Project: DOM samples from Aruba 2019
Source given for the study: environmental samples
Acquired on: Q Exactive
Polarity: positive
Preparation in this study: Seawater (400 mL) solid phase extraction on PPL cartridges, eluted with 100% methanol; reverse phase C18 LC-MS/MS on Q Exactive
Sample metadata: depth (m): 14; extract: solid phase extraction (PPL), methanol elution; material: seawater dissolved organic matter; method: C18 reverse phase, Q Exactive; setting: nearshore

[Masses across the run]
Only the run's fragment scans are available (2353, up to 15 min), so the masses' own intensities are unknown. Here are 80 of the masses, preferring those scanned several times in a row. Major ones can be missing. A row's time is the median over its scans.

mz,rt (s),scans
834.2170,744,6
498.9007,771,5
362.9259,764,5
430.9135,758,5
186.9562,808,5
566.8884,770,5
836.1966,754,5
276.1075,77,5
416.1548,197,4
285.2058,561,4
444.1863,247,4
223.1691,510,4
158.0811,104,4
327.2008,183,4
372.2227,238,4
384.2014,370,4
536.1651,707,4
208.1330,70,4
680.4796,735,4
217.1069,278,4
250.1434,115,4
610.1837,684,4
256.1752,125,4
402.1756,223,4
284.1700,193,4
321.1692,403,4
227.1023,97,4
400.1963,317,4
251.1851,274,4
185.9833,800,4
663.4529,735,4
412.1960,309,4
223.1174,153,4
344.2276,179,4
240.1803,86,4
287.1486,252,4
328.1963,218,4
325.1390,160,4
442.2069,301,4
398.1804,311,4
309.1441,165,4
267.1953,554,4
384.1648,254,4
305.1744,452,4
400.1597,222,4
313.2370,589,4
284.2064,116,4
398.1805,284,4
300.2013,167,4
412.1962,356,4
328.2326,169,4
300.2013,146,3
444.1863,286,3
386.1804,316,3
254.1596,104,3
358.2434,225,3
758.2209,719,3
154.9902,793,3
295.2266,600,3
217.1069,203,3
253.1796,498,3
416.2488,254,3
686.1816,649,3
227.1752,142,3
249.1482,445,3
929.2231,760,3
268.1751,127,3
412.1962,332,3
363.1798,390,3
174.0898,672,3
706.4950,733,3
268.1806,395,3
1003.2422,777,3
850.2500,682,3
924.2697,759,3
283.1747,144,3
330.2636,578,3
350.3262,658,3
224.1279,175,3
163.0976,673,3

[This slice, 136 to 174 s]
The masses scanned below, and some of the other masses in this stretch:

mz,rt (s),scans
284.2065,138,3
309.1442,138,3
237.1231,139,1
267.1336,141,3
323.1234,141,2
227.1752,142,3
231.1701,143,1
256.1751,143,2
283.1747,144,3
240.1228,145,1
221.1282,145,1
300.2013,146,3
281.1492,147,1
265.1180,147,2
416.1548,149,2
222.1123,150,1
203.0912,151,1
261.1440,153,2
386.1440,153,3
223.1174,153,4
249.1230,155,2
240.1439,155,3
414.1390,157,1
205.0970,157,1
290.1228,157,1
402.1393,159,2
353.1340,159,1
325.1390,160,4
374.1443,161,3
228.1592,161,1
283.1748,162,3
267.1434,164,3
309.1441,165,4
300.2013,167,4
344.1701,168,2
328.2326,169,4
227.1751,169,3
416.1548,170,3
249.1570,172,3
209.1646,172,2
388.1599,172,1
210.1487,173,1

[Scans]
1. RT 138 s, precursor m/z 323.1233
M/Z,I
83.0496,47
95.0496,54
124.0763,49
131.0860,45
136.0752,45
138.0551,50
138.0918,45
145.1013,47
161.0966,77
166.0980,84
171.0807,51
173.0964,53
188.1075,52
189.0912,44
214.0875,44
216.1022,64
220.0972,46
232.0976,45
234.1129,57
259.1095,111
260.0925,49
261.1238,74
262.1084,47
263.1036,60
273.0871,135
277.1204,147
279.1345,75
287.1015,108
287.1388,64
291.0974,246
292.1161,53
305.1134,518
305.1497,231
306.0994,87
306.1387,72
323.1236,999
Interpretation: The ion is C15H19N2O6+. Estimated probability 0.99.

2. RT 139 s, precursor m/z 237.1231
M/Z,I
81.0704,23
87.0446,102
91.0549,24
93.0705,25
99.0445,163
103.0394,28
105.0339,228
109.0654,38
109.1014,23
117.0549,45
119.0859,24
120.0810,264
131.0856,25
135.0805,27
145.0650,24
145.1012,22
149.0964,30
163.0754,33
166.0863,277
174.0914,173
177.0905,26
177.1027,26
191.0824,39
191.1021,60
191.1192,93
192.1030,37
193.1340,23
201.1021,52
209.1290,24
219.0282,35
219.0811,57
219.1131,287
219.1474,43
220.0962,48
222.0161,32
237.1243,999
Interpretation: The ion is C12H17N2O3+. Estimated probability 0.99.

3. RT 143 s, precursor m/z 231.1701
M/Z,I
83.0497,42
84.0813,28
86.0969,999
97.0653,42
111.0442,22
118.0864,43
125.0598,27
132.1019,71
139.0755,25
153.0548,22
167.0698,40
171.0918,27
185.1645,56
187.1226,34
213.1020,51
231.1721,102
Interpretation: Ion C11H23N2O3+, likely [M+H]+ of C11H22N2O3; structure open. This scan alone may not settle the call. Estimated probability 0.76.

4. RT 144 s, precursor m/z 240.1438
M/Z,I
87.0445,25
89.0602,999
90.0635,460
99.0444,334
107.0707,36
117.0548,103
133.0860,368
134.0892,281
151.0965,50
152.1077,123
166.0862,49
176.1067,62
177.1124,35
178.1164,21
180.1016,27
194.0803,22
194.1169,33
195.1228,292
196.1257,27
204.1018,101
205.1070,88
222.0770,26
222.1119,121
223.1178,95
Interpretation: Ion C9H22NO6+, likely [M+NH4]+ of C9H18O6; structure open. Estimated probability 0.98.
Chance of each structure for C9H18O6 [M+NH4]+:
- 39% 2-[2-[2-(2-hydroxyethoxy)ethoxy]ethoxy]ethyl formate, O=COCCOCCOCCOCCO
- 61% other

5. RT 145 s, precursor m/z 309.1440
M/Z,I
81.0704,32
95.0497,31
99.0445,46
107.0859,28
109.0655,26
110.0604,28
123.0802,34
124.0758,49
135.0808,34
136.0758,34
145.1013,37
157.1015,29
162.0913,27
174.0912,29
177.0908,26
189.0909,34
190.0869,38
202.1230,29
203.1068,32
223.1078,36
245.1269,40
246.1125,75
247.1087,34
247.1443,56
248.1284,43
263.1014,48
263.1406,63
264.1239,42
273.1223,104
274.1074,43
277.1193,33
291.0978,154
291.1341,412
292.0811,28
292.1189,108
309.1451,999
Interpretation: The ion is C15H21N2O5+. Estimated probability 0.99.

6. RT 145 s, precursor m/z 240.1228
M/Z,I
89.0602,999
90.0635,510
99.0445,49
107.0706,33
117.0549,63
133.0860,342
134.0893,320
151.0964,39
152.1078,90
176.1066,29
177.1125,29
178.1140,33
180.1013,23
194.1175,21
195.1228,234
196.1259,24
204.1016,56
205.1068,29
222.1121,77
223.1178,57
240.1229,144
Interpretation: The ion is C12H18NO4+. Estimated probability 0.97.

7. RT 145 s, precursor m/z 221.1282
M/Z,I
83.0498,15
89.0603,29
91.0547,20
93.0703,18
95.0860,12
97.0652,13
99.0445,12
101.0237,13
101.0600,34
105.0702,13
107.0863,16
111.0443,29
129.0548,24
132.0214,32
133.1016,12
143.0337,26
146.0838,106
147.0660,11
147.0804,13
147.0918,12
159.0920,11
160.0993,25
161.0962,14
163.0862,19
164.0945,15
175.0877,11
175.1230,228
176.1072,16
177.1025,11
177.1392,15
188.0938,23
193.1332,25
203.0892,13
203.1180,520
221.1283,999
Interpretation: Ion C12H17N2O2+, likely [M+H]+ of C12H16N2O2; structure open. Estimated probability 0.74.

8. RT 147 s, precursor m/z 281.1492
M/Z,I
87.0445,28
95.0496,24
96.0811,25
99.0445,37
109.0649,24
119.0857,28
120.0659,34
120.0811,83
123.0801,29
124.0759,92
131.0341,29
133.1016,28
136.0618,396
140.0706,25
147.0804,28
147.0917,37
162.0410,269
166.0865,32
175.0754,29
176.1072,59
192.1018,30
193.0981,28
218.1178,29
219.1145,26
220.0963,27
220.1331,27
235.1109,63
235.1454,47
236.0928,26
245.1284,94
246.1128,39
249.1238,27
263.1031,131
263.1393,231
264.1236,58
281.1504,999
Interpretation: Ion formula probably C14H21N2O4+.

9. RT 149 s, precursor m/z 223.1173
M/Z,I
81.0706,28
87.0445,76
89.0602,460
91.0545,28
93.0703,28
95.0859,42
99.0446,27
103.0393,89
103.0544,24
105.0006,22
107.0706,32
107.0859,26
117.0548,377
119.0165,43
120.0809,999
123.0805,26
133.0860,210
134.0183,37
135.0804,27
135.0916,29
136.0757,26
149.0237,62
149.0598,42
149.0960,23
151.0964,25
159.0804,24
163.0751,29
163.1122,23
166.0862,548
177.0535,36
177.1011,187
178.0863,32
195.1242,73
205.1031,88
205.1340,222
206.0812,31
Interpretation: Elutes with scan 4, and together they fit one molecule, C9H18O6, as [M+NH4]+ there and [M+H]+ here. Going by this scan only: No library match. No formula scored well. Small ions: 133.0860 C6H13O3+, 120.0809 C8H10N+, 117.0548 C5H9O3+, 103.0393 C4H7O3+, 89.0602 C4H9O2+.

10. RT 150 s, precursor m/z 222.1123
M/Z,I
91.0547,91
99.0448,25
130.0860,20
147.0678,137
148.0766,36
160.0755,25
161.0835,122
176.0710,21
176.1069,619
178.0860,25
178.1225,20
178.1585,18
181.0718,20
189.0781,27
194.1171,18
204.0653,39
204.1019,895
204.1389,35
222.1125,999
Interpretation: Ion C12H16NO3+, likely [M+H]+ of C12H15NO3; structure open. Estimated probability 0.91.

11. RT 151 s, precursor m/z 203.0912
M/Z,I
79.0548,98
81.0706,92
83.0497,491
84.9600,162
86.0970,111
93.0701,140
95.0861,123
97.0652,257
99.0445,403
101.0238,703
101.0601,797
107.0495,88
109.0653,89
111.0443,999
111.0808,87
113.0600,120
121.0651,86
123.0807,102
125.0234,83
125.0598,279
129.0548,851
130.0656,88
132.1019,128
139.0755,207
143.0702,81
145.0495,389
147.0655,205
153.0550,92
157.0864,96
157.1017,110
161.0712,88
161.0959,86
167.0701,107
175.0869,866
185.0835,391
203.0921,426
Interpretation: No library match. No formula scored well. Precursor loses 2 H2O to 167.0701, CH2O2 + H2O to 139.0755. Small ions: 129.0548 C6H9O3+, 111.0443 C6H7O2+, 101.0601 C5H9O2+, 101.0238 C4H5O3+, 83.0497 C5H7O+.

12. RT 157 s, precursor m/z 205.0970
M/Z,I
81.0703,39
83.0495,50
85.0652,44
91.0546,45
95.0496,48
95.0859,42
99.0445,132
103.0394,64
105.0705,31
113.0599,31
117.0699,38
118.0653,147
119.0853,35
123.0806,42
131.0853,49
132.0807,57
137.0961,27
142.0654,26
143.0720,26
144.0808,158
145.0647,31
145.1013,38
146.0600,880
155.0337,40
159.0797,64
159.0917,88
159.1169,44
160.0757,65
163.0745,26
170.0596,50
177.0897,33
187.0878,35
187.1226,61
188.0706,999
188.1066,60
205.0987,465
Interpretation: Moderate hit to Tryptophan, NC(Cc1c[nH]c2ccccc12)C(=O)O; C11H12N2O2 as [M+H]+. The formula is firmer than the structure. Could also be O=C(O)CNCc1c[nH]c2ccccc12.

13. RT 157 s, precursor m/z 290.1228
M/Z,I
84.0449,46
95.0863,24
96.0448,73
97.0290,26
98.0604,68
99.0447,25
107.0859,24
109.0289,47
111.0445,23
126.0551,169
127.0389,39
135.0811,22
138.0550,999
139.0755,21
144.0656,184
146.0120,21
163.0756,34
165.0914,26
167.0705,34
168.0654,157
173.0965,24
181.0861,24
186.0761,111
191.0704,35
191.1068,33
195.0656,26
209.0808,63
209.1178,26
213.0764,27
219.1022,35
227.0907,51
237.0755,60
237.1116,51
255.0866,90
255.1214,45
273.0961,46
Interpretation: The ion is C12H20NO7+. Estimated probability 1.00.

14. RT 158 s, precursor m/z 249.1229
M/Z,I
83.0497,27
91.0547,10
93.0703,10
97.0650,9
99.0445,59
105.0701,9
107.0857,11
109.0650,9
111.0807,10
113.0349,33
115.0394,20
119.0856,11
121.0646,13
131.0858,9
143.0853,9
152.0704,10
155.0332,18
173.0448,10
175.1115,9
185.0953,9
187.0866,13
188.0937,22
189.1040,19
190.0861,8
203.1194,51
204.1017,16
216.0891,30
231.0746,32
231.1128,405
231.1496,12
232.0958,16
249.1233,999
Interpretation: The ion is C13H17N2O3+. Estimated probability 1.00.

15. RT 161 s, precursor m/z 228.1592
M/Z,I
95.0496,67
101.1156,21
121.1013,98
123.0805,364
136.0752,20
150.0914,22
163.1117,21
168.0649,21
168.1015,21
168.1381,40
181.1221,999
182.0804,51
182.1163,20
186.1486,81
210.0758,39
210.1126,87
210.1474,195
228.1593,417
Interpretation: The ion is C12H22NO3+. Estimated probability 0.99.

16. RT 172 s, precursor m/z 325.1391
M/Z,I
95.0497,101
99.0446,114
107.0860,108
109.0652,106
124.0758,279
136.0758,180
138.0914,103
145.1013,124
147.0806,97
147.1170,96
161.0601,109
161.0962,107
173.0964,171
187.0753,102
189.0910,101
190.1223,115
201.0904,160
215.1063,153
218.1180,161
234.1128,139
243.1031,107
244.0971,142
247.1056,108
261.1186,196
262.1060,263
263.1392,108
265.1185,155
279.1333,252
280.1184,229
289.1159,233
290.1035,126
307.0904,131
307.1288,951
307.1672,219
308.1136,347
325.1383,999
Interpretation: The ion is C15H21N2O6+. Estimated probability 0.99.

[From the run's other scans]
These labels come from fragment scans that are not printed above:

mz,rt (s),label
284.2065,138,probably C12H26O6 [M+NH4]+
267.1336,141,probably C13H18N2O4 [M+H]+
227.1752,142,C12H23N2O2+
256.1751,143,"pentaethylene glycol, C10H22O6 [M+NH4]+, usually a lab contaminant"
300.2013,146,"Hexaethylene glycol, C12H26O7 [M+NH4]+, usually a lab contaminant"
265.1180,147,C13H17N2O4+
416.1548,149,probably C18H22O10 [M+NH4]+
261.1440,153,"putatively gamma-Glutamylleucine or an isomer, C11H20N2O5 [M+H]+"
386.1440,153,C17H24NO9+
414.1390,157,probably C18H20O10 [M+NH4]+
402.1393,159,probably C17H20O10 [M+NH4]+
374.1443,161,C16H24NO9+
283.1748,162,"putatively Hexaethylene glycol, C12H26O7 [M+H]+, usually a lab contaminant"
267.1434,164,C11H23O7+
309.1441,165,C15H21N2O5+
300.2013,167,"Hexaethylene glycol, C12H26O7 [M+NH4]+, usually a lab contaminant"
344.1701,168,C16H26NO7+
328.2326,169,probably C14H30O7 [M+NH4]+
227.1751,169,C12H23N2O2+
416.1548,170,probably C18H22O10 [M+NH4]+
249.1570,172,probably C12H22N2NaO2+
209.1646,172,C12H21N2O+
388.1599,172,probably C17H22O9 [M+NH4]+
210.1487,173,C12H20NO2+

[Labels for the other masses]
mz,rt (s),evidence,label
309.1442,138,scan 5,C15H21N2O5+
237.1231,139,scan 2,C12H17N2O3+
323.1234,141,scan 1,C15H19N2O6+
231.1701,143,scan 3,probably C11H22N2O3 [M+H]+
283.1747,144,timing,"probably [M+H]+ of the molecule that gives 300.2013 (Hexaethylene glycol), usually a lab contaminant"
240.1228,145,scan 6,C12H18NO4+
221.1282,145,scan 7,probably C12H16N2O2 [M+H]+
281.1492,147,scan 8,tentatively C14H21N2O4+
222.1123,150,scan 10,probably C12H15NO3 [M+H]+
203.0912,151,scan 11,unknown
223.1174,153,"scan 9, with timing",probably [M+H]+ of the molecule that gives 240.1439 (C9H18O6)
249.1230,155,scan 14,C13H17N2O3+
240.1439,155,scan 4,probably C9H18O6 [M+NH4]+
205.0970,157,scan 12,"tentatively Tryptophan or an isomer, C11H12N2O2 [M+H]+"
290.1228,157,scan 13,C12H20NO7+
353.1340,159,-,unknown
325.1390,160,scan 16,C15H21N2O6+
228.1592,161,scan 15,C12H22NO3+

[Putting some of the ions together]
- At 146 s, 2 masses probably come from one molecule, Hexaethylene glycol (C12H26O7), usually a lab contaminant: 300.2013 [M+NH4]+ and 283.1747 [M+H]+.
- At 155 s, 2 masses probably come from one molecule, C9H18O6: 240.1439 [M+NH4]+ and 223.1174 [M+H]+.